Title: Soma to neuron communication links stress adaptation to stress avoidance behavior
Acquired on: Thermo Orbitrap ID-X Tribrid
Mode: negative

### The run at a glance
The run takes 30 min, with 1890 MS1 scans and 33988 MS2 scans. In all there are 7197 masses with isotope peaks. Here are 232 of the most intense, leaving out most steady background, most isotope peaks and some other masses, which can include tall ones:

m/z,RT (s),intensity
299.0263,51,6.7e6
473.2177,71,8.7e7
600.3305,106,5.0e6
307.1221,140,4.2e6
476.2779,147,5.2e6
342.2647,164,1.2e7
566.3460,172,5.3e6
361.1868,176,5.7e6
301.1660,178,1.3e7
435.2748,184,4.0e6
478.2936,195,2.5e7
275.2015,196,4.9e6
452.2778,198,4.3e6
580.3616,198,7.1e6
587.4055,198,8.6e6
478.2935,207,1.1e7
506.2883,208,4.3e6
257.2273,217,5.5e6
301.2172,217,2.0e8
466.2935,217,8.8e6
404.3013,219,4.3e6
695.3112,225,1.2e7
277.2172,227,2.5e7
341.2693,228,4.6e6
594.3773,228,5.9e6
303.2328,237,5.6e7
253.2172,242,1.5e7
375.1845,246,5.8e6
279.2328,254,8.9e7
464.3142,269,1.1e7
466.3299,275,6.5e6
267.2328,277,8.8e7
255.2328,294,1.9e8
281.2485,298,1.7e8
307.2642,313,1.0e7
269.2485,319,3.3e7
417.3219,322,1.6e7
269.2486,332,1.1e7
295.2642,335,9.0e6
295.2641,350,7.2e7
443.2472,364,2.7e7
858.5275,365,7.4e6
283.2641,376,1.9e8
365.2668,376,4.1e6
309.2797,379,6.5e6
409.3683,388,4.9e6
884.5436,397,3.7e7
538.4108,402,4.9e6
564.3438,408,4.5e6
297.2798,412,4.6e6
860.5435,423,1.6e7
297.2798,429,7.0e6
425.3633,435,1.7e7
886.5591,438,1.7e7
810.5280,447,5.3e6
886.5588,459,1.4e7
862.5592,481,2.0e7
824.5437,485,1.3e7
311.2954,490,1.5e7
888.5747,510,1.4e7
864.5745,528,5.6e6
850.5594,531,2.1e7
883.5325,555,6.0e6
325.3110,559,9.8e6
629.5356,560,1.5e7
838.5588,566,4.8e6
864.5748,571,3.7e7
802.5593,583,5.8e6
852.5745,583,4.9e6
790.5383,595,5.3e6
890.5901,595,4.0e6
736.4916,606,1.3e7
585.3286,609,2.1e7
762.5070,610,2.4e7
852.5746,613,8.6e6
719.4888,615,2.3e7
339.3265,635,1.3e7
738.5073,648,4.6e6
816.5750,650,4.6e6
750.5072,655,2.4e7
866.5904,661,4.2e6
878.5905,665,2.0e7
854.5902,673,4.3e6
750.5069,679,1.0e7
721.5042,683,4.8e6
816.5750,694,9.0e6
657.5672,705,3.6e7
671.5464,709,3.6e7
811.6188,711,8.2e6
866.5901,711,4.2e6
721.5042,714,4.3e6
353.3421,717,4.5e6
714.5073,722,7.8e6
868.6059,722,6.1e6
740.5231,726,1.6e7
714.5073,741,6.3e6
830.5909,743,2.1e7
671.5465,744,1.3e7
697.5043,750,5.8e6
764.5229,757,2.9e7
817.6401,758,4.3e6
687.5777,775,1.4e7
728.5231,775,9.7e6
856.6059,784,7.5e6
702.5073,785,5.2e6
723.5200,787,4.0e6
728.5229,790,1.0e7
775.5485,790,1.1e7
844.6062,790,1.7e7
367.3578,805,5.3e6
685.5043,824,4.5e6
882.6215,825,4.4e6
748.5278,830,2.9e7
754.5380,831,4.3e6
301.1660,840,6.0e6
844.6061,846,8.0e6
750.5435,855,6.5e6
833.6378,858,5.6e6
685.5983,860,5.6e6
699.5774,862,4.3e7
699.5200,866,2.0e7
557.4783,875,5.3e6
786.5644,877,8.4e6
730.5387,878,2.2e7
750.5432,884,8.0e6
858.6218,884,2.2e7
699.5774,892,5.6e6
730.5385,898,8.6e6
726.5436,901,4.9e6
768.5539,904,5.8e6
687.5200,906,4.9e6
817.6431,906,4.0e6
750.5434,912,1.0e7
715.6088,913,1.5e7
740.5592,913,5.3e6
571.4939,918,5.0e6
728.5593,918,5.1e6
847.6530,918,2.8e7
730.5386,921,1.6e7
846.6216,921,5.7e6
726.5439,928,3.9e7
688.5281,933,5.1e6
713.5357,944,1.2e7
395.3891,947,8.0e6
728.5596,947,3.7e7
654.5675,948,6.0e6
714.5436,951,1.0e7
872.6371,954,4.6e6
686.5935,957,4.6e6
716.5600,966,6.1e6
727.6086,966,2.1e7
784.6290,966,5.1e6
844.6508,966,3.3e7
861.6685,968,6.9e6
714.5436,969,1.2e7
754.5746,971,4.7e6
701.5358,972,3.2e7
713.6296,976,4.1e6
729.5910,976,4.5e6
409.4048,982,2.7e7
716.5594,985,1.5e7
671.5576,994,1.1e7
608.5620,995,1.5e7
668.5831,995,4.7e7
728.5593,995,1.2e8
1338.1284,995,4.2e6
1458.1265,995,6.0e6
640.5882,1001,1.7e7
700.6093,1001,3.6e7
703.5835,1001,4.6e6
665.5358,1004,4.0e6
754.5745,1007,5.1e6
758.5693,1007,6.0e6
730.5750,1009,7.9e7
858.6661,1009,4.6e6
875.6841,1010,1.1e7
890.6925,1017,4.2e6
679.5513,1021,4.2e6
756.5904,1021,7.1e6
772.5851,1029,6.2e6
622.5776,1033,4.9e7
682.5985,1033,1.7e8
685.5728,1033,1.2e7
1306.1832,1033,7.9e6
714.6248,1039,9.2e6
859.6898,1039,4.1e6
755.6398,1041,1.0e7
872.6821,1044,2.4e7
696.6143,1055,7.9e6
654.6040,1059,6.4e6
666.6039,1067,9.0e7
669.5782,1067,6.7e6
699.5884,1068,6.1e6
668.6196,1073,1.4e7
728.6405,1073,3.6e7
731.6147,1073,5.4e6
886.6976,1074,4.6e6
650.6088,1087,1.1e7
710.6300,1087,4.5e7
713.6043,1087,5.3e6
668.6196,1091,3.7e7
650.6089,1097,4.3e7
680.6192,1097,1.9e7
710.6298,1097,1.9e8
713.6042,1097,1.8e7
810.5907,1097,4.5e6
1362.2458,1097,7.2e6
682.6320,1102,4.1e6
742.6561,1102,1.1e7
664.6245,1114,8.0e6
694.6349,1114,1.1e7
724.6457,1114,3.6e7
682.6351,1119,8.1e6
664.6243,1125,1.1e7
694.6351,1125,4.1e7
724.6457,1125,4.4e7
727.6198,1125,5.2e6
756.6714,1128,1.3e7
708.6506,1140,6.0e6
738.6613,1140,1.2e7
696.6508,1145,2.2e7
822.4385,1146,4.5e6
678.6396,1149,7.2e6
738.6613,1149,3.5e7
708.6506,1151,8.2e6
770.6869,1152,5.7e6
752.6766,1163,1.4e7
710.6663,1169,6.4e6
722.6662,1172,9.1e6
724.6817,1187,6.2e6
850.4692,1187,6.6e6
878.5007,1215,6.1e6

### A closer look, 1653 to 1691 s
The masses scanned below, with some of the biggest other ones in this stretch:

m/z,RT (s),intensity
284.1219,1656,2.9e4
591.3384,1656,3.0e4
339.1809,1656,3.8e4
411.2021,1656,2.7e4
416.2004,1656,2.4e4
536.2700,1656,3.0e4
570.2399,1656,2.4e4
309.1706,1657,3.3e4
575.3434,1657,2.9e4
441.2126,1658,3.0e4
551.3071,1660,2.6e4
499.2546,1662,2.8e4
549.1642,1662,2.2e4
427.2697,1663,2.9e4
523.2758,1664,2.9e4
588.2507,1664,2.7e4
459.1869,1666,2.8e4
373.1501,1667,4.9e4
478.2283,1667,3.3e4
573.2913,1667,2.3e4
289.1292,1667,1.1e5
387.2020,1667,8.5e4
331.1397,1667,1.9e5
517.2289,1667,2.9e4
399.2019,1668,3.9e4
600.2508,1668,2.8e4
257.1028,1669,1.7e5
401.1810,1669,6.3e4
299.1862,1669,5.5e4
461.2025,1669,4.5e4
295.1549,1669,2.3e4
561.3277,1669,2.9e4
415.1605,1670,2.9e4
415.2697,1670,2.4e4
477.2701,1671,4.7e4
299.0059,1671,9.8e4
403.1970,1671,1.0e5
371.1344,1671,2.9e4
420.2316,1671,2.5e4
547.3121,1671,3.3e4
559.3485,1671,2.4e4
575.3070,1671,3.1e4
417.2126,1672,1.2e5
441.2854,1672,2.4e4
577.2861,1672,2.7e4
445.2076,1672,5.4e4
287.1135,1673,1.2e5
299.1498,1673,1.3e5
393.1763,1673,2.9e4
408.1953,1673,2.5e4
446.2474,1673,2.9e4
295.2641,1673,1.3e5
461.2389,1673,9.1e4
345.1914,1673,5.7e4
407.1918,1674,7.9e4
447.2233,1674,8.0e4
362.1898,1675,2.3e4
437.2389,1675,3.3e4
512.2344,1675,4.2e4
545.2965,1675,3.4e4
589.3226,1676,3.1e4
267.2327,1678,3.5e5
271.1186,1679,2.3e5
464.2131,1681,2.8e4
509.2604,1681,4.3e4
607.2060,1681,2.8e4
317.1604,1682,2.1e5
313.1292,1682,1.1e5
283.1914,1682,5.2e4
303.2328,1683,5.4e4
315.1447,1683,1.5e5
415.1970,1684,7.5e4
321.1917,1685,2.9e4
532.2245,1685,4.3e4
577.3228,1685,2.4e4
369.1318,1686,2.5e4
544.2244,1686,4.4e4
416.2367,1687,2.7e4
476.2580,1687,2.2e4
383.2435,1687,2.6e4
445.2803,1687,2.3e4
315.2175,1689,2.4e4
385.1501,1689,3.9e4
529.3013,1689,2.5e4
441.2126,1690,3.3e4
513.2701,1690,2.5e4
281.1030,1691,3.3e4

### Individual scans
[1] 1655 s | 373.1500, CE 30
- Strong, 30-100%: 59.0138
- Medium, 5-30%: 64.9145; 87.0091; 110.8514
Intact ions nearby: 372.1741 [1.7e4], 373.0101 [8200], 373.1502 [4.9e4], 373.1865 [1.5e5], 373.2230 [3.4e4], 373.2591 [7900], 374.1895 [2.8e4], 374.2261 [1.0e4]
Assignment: Tentative composition C17H25O9-. The spectrum may be mixed.
Peak assignments: 59.0138 C2H3O2-; 87.0091 C3H3O3-

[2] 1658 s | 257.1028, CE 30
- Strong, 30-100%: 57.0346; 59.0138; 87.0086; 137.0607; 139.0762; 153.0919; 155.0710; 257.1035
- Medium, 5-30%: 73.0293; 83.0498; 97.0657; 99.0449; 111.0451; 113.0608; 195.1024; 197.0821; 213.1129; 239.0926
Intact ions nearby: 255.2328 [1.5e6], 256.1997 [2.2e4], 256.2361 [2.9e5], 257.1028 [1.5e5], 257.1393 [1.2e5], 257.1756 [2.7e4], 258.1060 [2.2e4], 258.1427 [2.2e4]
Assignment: Composition C12H17O6-; not identified further.
Peak assignments: 57.0346 C3H5O-; 59.0138 C2H3O2-; 73.0293 C3H5O2-; 83.0498 C5H7O-; 87.0086 C3H3O3-; 97.0657 C6H9O-; 99.0449 C5H7O2-; 111.0451 C6H7O2-; 113.0608 C6H9O2-; 137.0607 C8H9O2-; 139.0762 C8H11O2-; 153.0919 C9H13O2-; 155.0710 C8H11O3-; 195.1024 C11H15O3- (loss of CH2O3); 197.0821 C10H13O4- (loss of C2H4O2); 213.1129 C11H17O4- (loss of CO2); 239.0926 C12H15O5- (loss of H2O); 257.1035 precursor

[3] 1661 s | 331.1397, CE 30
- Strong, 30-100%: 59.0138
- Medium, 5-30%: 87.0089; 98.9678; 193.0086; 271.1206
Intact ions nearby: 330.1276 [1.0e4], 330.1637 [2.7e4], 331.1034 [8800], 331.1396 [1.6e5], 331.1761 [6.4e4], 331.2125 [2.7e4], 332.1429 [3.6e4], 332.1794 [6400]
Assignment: Composition C15H23O8-; not identified further.
Peak assignments: 59.0138 C2H3O2-; 87.0089 C3H3O3-

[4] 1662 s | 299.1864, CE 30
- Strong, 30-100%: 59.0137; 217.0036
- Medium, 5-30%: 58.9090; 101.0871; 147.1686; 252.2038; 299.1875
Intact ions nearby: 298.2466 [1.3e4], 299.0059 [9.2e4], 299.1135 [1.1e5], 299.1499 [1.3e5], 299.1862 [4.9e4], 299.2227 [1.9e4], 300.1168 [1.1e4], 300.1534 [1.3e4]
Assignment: Tentative composition C16H27O5-. This ion alone may not settle the call. Much of the strong signal is not assigned to this ion. The spectrum may be mixed.

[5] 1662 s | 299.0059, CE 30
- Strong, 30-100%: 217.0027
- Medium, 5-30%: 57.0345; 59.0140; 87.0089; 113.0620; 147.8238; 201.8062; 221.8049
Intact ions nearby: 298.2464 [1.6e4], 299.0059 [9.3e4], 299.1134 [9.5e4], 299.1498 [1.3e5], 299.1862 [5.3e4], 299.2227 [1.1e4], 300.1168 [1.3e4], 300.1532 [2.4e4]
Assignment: No formula scored well. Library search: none. The spectrum may be mixed.

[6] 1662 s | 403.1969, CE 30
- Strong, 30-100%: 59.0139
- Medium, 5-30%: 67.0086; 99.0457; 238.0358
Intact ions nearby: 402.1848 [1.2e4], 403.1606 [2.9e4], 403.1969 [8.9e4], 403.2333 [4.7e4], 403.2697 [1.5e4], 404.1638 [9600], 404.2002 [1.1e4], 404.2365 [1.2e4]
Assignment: Tentative composition C19H31O9-. The spectrum may be mixed.
Peak assignments: 59.0139 C2H3O2-; 99.0457 C5H7O2-

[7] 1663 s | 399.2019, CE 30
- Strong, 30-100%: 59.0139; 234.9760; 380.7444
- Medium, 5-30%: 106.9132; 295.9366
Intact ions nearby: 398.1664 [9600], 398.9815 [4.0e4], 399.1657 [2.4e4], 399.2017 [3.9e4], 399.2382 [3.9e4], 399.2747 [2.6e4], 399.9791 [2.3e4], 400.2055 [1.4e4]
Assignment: Tentative composition C20H31O8-. Much of the strong signal is not assigned to this ion. The spectrum may be mixed.

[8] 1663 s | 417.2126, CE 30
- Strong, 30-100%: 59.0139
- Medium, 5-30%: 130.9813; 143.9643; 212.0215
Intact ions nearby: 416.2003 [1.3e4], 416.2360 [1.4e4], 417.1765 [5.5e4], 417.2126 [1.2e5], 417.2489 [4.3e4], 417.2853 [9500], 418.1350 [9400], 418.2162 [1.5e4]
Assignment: Composition C20H33O9-; not identified further. A better scan would help confirm this.
Peak assignments: 59.0139 C2H3O2-

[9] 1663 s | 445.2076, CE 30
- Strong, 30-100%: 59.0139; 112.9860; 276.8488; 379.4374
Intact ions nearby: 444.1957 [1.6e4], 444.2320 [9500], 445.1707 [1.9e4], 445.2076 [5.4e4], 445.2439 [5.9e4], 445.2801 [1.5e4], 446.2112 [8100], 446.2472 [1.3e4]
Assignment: Tentative composition C21H33O10-. A better scan would help confirm this. Much of the strong signal is not assigned to this ion. The spectrum may be mixed.

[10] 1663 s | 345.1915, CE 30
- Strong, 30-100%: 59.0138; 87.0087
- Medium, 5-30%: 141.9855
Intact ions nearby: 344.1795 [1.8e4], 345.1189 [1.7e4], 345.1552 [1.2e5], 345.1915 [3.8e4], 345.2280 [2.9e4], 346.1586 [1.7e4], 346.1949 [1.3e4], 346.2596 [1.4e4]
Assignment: Tentative composition C17H29O7-. The spectrum may be mixed.
Peak assignments: 59.0138 C2H3O2-; 87.0087 C3H3O3-

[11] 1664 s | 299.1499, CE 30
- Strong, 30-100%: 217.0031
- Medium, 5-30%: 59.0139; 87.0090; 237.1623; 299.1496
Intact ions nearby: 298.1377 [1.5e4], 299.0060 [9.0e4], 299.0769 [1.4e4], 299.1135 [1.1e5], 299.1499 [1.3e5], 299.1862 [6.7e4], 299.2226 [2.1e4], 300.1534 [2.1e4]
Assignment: Tentative composition C15H23O6-. This ion alone may not settle the call. Much of the strong signal is not assigned to this ion. The spectrum may be mixed.

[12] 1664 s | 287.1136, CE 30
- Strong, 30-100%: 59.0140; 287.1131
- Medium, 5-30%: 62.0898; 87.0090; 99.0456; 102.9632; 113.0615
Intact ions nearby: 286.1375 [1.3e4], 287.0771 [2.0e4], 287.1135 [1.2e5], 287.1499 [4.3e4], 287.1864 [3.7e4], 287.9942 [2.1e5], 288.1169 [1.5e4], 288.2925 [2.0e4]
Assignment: Tentative composition C13H19O7-.
Peak assignments: 59.0140 C2H3O2-; 87.0090 C3H3O3-; 99.0456 C5H7O2-; 113.0615 C6H9O2-; 287.1131 precursor

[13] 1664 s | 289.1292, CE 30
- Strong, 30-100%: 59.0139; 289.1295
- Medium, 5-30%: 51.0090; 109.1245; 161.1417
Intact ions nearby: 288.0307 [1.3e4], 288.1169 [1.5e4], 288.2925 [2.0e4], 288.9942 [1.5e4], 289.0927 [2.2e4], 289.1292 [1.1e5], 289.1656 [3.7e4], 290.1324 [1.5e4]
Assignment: Tentative composition C13H21O7-.
Peak assignments: 59.0139 C2H3O2-; 289.1295 precursor

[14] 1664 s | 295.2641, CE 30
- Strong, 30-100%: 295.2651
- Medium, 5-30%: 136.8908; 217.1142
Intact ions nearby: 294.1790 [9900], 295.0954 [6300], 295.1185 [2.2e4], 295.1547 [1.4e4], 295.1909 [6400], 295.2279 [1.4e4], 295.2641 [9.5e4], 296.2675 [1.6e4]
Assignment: Tentative composition C19H35O2-. A better scan would help confirm this.

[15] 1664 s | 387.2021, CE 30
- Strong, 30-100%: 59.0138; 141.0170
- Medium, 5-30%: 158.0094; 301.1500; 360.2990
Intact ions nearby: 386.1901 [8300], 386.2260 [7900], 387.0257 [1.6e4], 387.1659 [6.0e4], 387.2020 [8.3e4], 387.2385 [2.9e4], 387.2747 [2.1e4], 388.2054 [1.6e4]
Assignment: Tentative composition C19H31O8-. Much of the strong signal is not assigned to this ion. The spectrum may be mixed.

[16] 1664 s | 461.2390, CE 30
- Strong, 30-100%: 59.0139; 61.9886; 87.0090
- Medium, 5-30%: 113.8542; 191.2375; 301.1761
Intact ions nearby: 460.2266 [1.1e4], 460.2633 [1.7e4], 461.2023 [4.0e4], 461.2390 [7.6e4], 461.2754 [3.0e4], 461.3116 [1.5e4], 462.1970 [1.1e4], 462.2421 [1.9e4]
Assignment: Tentative composition C22H37O10-. The spectrum may be mixed.
Peak assignments: 59.0139 C2H3O2-; 87.0090 C3H3O3-

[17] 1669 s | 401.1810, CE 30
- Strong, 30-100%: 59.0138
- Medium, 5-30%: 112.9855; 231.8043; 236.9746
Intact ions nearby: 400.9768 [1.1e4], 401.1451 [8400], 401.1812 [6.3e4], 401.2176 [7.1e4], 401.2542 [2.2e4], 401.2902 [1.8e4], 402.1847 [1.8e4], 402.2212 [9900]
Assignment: Tentative composition C19H29O9-. The spectrum may be mixed.
Peak assignments: 59.0138 C2H3O2-

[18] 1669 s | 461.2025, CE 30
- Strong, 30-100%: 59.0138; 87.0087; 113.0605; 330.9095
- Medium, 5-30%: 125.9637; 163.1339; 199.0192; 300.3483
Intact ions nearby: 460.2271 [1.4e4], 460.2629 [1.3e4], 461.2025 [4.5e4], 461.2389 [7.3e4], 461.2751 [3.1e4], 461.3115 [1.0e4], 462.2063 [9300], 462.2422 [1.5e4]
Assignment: Tentative composition C21H33O11-. The spectrum may be mixed.
Peak assignments: 59.0138 C2H3O2-; 87.0087 C3H3O3-; 113.0605 C6H9O2-; 163.1339 C8H19O3-

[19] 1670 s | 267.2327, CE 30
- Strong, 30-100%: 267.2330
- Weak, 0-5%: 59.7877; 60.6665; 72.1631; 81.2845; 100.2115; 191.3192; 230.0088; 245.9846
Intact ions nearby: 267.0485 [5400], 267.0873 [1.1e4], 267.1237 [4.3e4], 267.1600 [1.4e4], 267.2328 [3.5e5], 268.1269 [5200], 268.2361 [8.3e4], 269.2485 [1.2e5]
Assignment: Composition C17H31O2-; not identified further. A better scan would help confirm this.

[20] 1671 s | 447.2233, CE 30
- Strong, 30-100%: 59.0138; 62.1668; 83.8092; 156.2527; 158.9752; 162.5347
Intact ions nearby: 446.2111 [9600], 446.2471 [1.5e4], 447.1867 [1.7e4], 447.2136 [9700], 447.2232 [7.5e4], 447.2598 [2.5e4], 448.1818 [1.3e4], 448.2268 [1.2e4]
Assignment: Composition C21H35O10-; not identified further. A better scan would help confirm this. Much of the strong signal is not assigned to this ion.

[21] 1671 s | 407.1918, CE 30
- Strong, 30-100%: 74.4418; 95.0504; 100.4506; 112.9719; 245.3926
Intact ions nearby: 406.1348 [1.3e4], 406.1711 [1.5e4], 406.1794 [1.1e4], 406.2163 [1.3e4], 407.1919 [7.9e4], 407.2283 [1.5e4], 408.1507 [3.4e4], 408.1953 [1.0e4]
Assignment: Tentative composition C18H31O10-. A better scan would help confirm this. Much of the strong signal is not assigned to this ion.

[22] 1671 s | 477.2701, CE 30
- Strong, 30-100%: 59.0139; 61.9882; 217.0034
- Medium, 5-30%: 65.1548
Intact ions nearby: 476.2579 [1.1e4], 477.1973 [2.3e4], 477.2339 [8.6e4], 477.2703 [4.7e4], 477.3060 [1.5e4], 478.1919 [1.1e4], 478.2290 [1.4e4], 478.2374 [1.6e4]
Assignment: Tentative composition C23H41O10-. This ion alone may not settle the call. Much of the strong signal is not assigned to this ion. The spectrum may be mixed.

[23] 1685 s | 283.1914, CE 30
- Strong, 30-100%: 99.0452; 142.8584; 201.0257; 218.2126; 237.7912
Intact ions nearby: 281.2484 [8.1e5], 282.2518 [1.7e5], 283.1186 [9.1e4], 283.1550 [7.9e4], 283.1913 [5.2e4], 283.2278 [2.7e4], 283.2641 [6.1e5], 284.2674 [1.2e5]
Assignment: Tentative composition C16H27O4-. A better scan would help confirm this. The spectrum may be mixed.

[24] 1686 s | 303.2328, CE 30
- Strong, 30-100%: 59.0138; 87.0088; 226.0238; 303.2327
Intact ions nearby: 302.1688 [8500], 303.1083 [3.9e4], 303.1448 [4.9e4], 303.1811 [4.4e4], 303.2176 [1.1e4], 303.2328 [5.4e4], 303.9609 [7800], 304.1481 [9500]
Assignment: Composition C20H31O2-; not identified further. A better scan would help confirm this. The spectrum may be mixed.

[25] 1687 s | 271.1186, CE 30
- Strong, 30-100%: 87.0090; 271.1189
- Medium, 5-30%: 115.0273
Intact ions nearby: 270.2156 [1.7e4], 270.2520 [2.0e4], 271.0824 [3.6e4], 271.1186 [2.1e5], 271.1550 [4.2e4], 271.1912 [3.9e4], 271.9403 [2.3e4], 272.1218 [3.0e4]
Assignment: Composition C13H19O6-; not identified further. A better scan would help confirm this.
Peak assignments: 87.0090 C3H3O3-; 271.1189 precursor

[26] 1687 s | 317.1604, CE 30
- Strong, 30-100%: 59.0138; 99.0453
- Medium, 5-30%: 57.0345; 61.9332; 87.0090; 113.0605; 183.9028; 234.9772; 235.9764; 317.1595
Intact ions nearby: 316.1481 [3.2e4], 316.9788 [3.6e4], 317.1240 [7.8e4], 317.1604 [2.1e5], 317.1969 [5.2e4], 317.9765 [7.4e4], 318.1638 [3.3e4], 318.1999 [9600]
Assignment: Tentative composition C15H25O7-.
Peak assignments: 57.0345 C3H5O-; 59.0138 C2H3O2-; 87.0090 C3H3O3-; 99.0453 C5H7O2-; 113.0605 C6H9O2-; 317.1595 precursor

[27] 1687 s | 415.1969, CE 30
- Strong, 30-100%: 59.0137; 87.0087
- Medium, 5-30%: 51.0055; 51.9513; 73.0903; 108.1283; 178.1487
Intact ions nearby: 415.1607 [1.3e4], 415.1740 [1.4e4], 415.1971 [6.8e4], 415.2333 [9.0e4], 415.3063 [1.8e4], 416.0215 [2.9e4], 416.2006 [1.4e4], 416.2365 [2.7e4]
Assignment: Tentative composition C20H31O9-. The spectrum may be mixed.
Peak assignments: 59.0137 C2H3O2-; 87.0087 C3H3O3-

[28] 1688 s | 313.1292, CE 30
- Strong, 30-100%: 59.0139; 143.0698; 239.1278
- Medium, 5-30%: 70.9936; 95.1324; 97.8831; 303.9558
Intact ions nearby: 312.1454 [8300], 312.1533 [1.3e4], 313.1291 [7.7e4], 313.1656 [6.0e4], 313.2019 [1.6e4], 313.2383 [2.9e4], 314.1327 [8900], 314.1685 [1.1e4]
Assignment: Composition C15H21O7-; not identified further. A better scan would help confirm this. The spectrum may be mixed.

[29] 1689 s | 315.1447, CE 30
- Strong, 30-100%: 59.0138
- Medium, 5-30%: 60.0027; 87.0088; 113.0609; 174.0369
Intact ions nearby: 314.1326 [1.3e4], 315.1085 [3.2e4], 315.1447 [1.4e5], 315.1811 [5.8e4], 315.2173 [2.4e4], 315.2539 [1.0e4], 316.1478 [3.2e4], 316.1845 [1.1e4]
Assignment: Tentative composition C15H23O7-.
Peak assignments: 59.0138 C2H3O2-; 87.0088 C3H3O3-; 113.0609 C6H9O2-

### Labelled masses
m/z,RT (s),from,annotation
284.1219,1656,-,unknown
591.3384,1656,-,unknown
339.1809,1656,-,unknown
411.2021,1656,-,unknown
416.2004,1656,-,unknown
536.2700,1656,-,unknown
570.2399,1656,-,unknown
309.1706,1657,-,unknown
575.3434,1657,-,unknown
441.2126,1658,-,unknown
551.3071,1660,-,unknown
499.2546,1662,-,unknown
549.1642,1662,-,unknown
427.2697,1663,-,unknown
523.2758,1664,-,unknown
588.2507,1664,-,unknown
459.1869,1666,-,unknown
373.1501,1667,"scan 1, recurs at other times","tentatively C17H25O9- (the spectrum may be mixed) (perhaps background, or a peak's tail)"
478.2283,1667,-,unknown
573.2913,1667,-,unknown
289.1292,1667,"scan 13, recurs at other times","tentatively C13H21O7- (perhaps background, or a peak's tail)"
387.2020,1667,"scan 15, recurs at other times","tentatively C19H31O8- (the spectrum may be mixed) (perhaps background, or a peak's tail)"
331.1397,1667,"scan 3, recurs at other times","C15H23O8- (perhaps background, or a peak's tail)"
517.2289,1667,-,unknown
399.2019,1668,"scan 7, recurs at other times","tentatively C20H31O8- (the spectrum may be mixed) (perhaps background, or a peak's tail)"
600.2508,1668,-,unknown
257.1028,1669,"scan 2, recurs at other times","C12H17O6- (perhaps background, or a peak's tail)"
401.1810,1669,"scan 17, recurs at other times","tentatively C19H29O9- (the spectrum may be mixed) (perhaps background, or a peak's tail)"
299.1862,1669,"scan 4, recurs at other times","tentatively C16H27O5- (the spectrum may be mixed) (perhaps background, or a peak's tail)"
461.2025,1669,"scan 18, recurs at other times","tentatively C21H33O11- (the spectrum may be mixed) (perhaps background, or a peak's tail)"
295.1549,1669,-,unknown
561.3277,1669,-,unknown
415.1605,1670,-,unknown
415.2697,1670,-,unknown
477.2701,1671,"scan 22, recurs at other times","tentatively C23H41O10- (the spectrum may be mixed) (perhaps background, or a peak's tail)"
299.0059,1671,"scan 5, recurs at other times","unknown (perhaps background, or a peak's tail)"
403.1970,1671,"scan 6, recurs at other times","tentatively C19H31O9- (the spectrum may be mixed) (perhaps background, or a peak's tail)"
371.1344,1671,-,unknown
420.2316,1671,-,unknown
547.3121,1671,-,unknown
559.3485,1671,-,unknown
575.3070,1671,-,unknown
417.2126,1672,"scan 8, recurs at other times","probably C20H33O9- (perhaps background, or a peak's tail)"
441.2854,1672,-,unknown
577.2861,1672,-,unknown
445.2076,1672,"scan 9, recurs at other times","tentatively C21H33O10- (the spectrum may be mixed) (perhaps background, or a peak's tail)"
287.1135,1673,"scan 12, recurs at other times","tentatively C13H19O7- (perhaps background, or a peak's tail)"
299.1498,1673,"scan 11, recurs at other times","tentatively C15H23O6- (the spectrum may be mixed) (perhaps background, or a peak's tail)"
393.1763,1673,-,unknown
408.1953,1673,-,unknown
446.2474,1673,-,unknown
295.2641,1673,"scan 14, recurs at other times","tentatively C19H35O2- (perhaps background, or a peak's tail)"
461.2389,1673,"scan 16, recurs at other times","tentatively C22H37O10- (the spectrum may be mixed) (perhaps background, or a peak's tail)"
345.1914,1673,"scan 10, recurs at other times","tentatively C17H29O7- (the spectrum may be mixed) (perhaps background, or a peak's tail)"
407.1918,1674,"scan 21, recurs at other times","tentatively C18H31O10- (the spectrum may be mixed) (perhaps background, or a peak's tail)"
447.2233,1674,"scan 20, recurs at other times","probably C21H35O10- (the spectrum may be mixed) (perhaps background, or a peak's tail)"
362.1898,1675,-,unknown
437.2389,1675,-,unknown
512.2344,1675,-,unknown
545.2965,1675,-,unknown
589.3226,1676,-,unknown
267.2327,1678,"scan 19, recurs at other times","probably C17H31O2- (perhaps background, or a peak's tail)"
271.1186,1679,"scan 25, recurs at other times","probably C13H19O6- (perhaps background, or a peak's tail)"
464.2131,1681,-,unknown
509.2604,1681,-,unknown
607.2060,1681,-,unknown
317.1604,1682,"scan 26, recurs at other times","tentatively C15H25O7- (perhaps background, or a peak's tail)"
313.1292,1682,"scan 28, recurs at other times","probably C15H21O7- (the spectrum may be mixed) (perhaps background, or a peak's tail)"
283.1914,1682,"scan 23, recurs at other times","tentatively C16H27O4- (the spectrum may be mixed) (perhaps background, or a peak's tail)"
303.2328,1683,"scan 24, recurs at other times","probably C20H31O2- (the spectrum may be mixed) (perhaps background, or a peak's tail)"
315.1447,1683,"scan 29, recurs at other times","tentatively C15H23O7- (perhaps background, or a peak's tail)"
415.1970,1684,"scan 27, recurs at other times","tentatively C20H31O9- (the spectrum may be mixed) (perhaps background, or a peak's tail)"
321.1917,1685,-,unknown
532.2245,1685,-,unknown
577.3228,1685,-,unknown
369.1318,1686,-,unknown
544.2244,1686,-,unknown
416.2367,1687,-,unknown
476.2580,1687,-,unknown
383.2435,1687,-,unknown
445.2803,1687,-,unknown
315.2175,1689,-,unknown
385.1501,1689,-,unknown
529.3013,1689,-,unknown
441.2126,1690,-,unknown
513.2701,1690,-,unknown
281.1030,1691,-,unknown